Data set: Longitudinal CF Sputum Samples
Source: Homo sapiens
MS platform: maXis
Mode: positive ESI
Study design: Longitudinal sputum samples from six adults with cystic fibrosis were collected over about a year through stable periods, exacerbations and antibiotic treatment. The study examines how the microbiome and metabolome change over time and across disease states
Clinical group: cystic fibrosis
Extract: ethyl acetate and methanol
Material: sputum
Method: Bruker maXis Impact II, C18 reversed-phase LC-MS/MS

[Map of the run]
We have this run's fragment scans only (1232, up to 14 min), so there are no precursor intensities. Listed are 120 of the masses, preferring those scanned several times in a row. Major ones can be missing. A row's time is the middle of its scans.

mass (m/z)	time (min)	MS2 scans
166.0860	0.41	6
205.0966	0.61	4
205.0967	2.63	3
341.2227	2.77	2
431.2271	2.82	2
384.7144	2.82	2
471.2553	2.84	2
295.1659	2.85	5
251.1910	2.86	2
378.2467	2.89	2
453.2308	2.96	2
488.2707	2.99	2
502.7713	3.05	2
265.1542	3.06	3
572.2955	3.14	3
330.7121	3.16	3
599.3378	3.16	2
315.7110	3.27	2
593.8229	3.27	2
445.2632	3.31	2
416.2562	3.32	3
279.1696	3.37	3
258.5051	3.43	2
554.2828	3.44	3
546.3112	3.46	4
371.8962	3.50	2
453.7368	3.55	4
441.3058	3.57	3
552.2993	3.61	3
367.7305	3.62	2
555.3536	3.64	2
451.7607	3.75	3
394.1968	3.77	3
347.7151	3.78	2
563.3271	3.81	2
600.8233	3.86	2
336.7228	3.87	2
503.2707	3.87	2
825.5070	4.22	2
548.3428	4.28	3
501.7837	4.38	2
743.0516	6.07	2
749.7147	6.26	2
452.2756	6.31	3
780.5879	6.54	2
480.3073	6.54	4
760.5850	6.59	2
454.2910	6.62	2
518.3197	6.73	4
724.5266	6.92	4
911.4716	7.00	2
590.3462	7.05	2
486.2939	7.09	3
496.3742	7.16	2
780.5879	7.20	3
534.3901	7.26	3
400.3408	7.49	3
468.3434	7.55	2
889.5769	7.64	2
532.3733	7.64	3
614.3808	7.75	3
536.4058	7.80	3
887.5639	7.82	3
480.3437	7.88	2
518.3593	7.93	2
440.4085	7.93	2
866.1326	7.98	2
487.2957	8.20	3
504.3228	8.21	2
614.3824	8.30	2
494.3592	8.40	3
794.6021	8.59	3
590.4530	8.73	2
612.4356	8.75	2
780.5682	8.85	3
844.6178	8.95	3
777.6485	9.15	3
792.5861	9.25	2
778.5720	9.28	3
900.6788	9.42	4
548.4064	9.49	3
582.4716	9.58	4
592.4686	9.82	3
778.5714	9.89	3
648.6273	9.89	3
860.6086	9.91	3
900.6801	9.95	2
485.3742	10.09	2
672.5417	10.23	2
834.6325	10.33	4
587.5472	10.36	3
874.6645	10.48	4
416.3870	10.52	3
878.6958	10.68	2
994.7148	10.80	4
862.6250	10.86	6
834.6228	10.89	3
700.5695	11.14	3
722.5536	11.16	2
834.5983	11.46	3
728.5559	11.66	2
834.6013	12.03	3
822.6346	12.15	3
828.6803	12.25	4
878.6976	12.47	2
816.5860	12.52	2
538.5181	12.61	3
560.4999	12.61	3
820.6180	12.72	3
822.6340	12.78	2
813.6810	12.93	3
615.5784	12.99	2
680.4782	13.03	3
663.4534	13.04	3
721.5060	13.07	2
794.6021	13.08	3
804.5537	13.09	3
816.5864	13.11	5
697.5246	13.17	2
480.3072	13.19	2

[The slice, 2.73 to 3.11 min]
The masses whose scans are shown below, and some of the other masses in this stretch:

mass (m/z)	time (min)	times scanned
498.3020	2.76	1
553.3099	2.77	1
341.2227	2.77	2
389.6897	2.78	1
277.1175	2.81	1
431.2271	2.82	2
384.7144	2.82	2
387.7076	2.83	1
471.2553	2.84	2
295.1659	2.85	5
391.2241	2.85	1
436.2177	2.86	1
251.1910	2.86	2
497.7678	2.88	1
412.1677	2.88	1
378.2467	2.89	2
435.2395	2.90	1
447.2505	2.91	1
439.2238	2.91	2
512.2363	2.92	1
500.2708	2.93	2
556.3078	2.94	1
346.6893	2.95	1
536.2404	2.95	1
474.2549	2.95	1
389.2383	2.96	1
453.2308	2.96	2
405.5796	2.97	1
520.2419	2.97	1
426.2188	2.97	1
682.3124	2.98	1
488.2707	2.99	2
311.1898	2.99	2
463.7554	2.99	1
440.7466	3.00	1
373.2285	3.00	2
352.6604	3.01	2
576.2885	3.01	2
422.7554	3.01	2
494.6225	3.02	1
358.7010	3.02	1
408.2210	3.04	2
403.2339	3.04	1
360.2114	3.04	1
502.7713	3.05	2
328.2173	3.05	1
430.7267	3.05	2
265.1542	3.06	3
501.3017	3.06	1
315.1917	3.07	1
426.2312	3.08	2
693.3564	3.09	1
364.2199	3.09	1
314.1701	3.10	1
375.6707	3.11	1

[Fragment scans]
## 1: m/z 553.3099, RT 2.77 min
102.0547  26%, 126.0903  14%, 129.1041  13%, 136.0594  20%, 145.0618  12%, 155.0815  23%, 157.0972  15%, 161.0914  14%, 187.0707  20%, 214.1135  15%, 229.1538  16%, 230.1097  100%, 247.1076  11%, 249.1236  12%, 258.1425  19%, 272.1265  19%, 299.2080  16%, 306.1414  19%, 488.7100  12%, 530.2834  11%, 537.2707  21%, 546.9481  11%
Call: Fragments with one fitting formula: 161.0914 C6H13N2O3+, 102.0547 C4H8NO2+.

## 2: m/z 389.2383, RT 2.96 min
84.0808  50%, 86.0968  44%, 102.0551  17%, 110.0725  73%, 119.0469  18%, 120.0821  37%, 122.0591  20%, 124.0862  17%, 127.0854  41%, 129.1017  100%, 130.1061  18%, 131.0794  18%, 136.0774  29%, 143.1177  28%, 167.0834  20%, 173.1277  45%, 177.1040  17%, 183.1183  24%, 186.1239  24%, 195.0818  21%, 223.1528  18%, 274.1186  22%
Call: Best ion formula, uncertain: C17H33N4O6+. This ion alone may not settle the call.
Annotated peaks: 223.1528 C10H23O5+ | 186.1239 C8H16N3O2+ | 173.1277 C8H17N2O2+ | 143.1177 C7H15N2O+ | 129.1017 C6H13N2O+ | 127.0854 C6H11N2O+ | 124.0862 C6H10N3+ | 122.0591 C7H8NO+ | 119.0469 C6H5N3+• | 102.0551 C4H8NO2+ | 86.0968 C5H12N+ | 84.0808 C5H10N+

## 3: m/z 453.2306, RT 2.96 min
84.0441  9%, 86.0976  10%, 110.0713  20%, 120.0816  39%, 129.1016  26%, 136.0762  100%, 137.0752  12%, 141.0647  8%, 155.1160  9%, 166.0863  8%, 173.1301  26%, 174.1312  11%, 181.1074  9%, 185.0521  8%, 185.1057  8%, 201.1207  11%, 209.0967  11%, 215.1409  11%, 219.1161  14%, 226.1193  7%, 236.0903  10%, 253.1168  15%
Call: [M+H]+ of C21H32N4O7; a weak lead is CC(C)CC(NC(=O)C(N)CO)C(=O)NC(Cc1ccc(O)cc1)C(=O)NC(C)C(=O)O or something close to it. Likely class: Polypeptides. This scan alone may not settle the call.
Structure candidates for C21H32N4O7 [M+H]+, most likely first: CC(C)CC(NC(=O)C(N)CO)C(=O)NC(Cc1ccc(O)cc1)C(=O)NC(C)C(=O)O 0.13 | CCC(C)C(NC(=O)C(N)CO)C(=O)NC(Cc1ccc(O)cc1)C(=O)NC(C)C(=O)O (in silico) 0.03 | something else 0.84
Annotated peaks: 253.1168 C12H17N2O4+ | 236.0903 C12H14NO4+ | 219.1161 C17H15+ | 215.1409 C13H17N3+• | 166.0863 C9H12NO2+ | 141.0647 C6H9N2O2+ | 136.0762 C8H10NO+ | 129.1016 C6H13N2O+ | 110.0713 C5H8N3+ | 84.0441 C4H6NO+

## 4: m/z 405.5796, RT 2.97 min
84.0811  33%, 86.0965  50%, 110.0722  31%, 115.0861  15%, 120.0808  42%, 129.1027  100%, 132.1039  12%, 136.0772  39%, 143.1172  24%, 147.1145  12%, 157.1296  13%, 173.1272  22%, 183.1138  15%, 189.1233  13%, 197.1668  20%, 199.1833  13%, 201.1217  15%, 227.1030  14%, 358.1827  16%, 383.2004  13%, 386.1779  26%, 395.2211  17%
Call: Fragments with one fitting formula: 129.1027 C6H13N2O+, 120.0808 C8H10N+, 115.0861 C5H11N2O+, 86.0965 C5H12N+, 84.0811 C5H10N+.

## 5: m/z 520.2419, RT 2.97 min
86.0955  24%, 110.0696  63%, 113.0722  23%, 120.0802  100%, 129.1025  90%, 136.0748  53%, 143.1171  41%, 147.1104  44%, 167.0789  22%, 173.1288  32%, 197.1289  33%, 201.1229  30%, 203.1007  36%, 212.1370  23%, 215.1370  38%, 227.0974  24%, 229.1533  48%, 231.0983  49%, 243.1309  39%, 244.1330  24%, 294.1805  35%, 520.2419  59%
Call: Fragments with one fitting formula: 129.1025 C6H13N2O+, 120.0802 C8H10N+, 86.0955 C5H12N+.

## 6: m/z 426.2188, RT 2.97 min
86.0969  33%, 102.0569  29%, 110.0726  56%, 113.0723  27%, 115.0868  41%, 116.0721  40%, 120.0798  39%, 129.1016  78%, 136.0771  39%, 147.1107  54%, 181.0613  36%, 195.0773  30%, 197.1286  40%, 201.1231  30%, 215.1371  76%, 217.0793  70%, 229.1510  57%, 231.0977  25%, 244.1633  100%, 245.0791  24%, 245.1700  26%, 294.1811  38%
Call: Fragments with one fitting formula: 120.0798 C8H10N+, 115.0868 C5H11N2O+, 86.0969 C5H12N+.

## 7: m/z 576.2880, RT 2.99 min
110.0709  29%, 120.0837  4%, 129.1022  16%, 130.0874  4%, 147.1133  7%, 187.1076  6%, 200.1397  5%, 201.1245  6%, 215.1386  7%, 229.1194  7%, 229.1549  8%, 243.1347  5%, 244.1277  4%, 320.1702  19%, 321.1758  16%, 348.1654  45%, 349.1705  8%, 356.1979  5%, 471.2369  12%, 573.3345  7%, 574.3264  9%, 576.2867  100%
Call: Fragments with one fitting formula: 129.1022 C6H13N2O+, 110.0709 C5H8N3+.

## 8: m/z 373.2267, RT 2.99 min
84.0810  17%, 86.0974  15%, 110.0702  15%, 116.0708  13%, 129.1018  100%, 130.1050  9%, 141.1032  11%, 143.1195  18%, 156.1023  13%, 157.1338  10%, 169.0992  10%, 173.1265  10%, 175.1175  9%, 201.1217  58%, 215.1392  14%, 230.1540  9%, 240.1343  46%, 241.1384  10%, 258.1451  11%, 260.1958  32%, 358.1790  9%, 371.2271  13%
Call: Fragments with one fitting formula: 157.1338 C8H17N2O+, 156.1023 C8H14NO2+, 116.0708 C5H10NO2+, 110.0702 C5H8N3+, 84.0810 C5H10N+.

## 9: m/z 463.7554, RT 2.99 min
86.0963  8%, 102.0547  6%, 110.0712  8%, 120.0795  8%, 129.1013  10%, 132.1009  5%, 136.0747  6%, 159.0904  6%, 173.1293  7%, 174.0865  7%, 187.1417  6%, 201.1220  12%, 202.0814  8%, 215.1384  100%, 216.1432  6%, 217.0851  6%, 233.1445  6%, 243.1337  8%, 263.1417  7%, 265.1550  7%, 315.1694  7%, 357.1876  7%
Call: Fragments with one fitting formula: 174.0865 C6H12N3O3+, 102.0547 C4H8NO2+, 86.0963 C5H12N+.

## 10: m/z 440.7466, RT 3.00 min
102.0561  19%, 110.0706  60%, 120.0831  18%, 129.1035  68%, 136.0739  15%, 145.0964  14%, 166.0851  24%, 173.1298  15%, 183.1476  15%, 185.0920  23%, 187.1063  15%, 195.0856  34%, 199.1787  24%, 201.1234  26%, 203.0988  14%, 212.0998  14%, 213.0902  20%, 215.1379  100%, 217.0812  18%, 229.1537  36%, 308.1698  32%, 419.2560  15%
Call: Fragments with one fitting formula: 145.0964 C6H13N2O2+, 110.0706 C5H8N3+.

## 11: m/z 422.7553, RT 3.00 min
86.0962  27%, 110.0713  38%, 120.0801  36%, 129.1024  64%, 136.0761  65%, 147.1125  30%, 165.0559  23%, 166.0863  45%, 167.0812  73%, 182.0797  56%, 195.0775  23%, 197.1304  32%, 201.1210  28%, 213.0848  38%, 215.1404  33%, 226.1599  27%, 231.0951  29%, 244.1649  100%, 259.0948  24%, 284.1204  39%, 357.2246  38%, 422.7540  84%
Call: Fragments with one fitting formula: 167.0812 C8H11N2O2+, 147.1125 C6H15N2O2+, 136.0761 C8H10NO+, 129.1024 C6H13N2O+, 120.0801 C8H10N+, 86.0962 C5H12N+.

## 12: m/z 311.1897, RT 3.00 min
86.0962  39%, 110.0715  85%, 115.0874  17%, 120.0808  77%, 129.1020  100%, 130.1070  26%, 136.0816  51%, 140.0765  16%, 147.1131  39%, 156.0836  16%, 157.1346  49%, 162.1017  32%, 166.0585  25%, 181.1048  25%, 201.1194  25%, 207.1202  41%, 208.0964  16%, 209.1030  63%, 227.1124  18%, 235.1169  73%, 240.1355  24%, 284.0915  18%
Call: Fragments with one fitting formula: 162.1017 C9H12N3+, 129.1020 C6H13N2O+, 120.0808 C8H10N+, 86.0962 C5H12N+.

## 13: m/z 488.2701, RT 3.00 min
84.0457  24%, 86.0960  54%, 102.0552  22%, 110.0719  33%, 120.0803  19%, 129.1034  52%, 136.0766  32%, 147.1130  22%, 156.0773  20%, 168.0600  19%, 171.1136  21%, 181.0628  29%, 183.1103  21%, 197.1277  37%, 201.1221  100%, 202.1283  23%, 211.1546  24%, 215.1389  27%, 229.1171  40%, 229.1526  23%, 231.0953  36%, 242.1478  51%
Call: Likely formula C21H37N5O8 ([M+H]+, ion C21H38N5O8+). This scan alone may not settle the call.
Annotated peaks: 231.0953 C7H13N5O4+• | 229.1171 C10H17N2O4+ | 215.1389 C10H19N2O3+ | 211.1546 C10H19N4O+ | 201.1221 C9H17N2O3+ | 197.1277 C10H17N2O2+ | 183.1103 C7H13N5O+• | 181.0628 C11H7N3+• | 147.1130 C6H15N2O2+ | 120.0803 C8H10N+ | 110.0719 C5H8N3+ | 102.0552 C4H8NO2+ | 86.0960 C5H12N+

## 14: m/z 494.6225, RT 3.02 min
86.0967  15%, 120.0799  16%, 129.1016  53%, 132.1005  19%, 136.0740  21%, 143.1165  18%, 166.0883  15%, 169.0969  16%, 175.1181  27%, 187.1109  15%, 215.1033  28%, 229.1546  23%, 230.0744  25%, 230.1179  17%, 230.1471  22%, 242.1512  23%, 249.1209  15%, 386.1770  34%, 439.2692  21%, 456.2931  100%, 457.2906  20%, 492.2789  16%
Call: Fragments with one fitting formula: 169.0969 C8H13N2O2+, 120.0799 C8H10N+, 86.0967 C5H12N+.

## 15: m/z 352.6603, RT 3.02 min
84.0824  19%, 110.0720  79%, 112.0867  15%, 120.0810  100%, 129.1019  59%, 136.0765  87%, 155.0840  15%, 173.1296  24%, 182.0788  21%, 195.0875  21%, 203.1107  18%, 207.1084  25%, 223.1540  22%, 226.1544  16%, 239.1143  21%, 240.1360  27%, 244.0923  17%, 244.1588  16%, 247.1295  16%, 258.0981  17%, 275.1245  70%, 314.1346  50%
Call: Fragments with one fitting formula: 129.1019 C6H13N2O+, 120.0810 C8H10N+.

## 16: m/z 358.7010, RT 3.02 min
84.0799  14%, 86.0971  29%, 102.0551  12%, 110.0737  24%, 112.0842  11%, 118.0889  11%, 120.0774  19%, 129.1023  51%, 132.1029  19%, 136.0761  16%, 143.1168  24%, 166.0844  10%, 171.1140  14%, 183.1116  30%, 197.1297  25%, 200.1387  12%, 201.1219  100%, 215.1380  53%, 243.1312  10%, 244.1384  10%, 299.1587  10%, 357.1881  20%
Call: Fragments with one fitting formula: 136.0761 C8H10NO+, 129.1023 C6H13N2O+, 102.0551 C4H8NO2+, 84.0799 C5H10N+.

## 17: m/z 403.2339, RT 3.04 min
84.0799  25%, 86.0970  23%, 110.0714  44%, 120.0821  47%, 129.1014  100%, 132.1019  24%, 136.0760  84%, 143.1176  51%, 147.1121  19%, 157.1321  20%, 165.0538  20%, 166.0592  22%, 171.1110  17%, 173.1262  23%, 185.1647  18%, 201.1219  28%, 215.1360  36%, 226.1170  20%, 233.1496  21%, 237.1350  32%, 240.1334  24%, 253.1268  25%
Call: Fragments with one fitting formula: 147.1121 C6H15N2O2+, 143.1176 C7H15N2O+, 136.0760 C8H10NO+, 132.1019 C6H14NO2+, 86.0970 C5H12N+, 84.0799 C5H10N+.

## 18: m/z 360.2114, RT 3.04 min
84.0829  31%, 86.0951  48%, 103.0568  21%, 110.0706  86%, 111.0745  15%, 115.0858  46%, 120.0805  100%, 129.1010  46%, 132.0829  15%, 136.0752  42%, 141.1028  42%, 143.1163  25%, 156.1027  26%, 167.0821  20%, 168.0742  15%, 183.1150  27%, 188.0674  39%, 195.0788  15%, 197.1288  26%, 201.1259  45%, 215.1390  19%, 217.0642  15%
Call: Best ion formula, uncertain: C16H30N3O6+.
Structure candidates for C16H29N3O6 [M+H]+, most likely first: Asp-Leu-Leu, CC(C)CC(NC(=O)C(CC(C)C)NC(=O)C(N)CC(=O)O)C(=O)O 0.10 | Asp-Ile-Leu, CCC(C)C(NC(=O)C(N)CC(=O)O)C(=O)NC(CC(C)C)C(=O)O 0.08 | Leu-Asp-Leu, CC(C)CC(N)C(=O)NC(CC(=O)O)C(=O)NC(CC(C)C)C(=O)O 0.06 | Asp-Ile-Ile, CCC(C)C(NC(=O)C(NC(=O)C(N)CC(=O)O)C(C)CC)C(=O)O 0.05 | something else 0.71
Annotated peaks: 215.1390 C10H19N2O3+ | 201.1259 C14H17O+ | 197.1288 C10H17N2O2+ | 195.0788 C12H9N3+• | 141.1028 C7H13N2O+ | 136.0752 C8H10NO+ | 129.1010 C6H13N2O+ | 120.0805 C8H10N+ | 115.0858 C5H11N2O+ | 110.0706 C5H8N3+

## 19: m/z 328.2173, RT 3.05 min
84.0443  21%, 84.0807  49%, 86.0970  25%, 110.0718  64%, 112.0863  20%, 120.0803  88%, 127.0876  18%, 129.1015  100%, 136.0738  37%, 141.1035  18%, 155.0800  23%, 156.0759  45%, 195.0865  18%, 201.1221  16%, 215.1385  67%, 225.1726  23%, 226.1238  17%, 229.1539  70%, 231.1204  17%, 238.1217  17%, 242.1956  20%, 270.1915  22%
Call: Fragments with one fitting formula: 120.0803 C8H10N+, 112.0863 C5H10N3+, 86.0970 C5H12N+, 84.0807 C5H10N+, 84.0443 C4H6NO+.

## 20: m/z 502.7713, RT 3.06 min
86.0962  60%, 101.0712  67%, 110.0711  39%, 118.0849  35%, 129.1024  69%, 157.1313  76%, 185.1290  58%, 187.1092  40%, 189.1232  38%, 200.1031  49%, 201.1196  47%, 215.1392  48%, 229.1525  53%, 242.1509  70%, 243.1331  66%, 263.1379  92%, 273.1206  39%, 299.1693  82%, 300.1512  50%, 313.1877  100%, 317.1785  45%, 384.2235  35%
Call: Fragments with one fitting formula: 129.1024 C6H13N2O+, 101.0712 C4H9N2O+, 86.0962 C5H12N+.

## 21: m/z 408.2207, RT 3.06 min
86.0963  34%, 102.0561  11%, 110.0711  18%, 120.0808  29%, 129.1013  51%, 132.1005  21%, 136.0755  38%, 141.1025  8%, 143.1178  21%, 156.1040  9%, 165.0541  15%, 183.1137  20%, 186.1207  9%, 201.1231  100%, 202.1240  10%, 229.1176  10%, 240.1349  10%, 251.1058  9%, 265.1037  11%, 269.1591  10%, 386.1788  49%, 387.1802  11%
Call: Fragments with one fitting formula: 143.1178 C7H15N2O+, 141.1025 C7H13N2O+, 136.0755 C8H10NO+, 120.0808 C8H10N+, 86.0963 C5H12N+.

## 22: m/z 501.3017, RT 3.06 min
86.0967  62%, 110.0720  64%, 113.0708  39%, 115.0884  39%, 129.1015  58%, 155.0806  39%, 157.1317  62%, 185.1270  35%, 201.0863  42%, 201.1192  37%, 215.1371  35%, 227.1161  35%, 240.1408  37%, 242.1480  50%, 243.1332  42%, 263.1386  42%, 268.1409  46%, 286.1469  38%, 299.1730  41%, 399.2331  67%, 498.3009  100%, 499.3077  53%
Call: Fragments with one fitting formula: 113.0708 C5H9N2O+, 86.0967 C5H12N+.

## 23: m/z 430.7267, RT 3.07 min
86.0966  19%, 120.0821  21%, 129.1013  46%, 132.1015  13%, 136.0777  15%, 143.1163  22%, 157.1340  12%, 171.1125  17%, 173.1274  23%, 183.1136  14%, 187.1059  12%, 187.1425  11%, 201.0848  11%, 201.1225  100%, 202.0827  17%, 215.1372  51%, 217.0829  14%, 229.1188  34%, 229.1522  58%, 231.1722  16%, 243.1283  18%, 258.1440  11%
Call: Fragments with one fitting formula: 171.1125 C8H15N2O2+, 86.0966 C5H12N+.

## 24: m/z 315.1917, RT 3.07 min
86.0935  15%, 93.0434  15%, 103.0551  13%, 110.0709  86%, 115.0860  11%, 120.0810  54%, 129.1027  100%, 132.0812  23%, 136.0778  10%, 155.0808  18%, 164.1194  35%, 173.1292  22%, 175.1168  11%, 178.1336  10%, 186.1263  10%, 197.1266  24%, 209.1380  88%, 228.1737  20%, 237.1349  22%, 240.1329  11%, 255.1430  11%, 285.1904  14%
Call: Best ion formula, uncertain: C15H27N2O5+. This scan alone may not settle the call.
Annotated peaks: 237.1349 C13H19NO3+• | 209.1380 C9H21O5+ | 186.1263 C13H16N+ | 164.1194 C11H16O+• | 155.0808 C7H11N2O2+ | 132.0812 C9H10N+ | 129.1027 C6H13N2O+ | 120.0810 C8H10N+ | 115.0860 C5H11N2O+

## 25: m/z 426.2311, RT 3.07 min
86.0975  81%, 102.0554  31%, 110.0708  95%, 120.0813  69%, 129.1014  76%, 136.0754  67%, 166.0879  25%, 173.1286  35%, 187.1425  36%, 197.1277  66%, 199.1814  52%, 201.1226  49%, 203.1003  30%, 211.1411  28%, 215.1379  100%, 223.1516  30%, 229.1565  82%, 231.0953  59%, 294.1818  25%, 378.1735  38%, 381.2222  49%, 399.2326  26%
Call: Precursor loses C8H13NO5 to 223.1516. Fragments with one fitting formula: 136.0754 C8H10NO+, 120.0813 C8H10N+, 110.0708 C5H8N3+, 102.0554 C4H8NO2+.

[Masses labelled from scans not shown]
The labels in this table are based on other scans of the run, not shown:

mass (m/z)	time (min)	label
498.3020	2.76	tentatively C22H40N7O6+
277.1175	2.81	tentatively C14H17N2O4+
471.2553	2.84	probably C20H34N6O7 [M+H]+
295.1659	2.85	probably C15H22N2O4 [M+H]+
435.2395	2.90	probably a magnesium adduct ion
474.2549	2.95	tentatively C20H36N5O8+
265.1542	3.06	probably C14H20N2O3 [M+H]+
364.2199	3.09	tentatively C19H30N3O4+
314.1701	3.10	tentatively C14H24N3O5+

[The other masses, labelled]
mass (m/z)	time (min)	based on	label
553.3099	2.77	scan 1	not assigned
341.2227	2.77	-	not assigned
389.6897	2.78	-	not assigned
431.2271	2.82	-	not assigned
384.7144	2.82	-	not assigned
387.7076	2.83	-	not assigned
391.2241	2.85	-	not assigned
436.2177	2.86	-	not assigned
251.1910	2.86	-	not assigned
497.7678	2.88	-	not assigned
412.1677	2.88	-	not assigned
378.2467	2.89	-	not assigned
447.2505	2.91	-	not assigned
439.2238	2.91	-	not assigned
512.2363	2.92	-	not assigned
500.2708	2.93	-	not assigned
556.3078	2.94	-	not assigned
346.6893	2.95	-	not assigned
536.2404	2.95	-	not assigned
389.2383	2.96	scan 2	tentatively C17H33N4O6+
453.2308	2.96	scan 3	tentatively CC(C)CC(NC(=O)C(N)CO)C(=O)NC(Cc1ccc(O)cc1)C(=O)NC(C)C(=O)O or an isomer, C21H32N4O7 [M+H]+
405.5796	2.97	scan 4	not assigned
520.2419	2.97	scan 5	not assigned
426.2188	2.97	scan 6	not assigned
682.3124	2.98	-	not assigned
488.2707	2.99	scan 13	probably C21H37N5O8 [M+H]+
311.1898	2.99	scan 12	not assigned
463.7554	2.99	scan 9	not assigned
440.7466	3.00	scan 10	not assigned
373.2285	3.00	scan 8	not assigned
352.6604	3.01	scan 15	not assigned
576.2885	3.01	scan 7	not assigned
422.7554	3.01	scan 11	not assigned
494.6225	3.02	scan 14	not assigned
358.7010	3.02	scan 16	not assigned
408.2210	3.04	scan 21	not assigned
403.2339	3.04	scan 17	not assigned
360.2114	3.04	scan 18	tentatively C16H30N3O6+
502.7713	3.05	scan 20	not assigned
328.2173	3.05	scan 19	not assigned
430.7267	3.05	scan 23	not assigned
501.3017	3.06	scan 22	not assigned
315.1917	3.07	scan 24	tentatively C15H27N2O5+
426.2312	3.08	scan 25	not assigned
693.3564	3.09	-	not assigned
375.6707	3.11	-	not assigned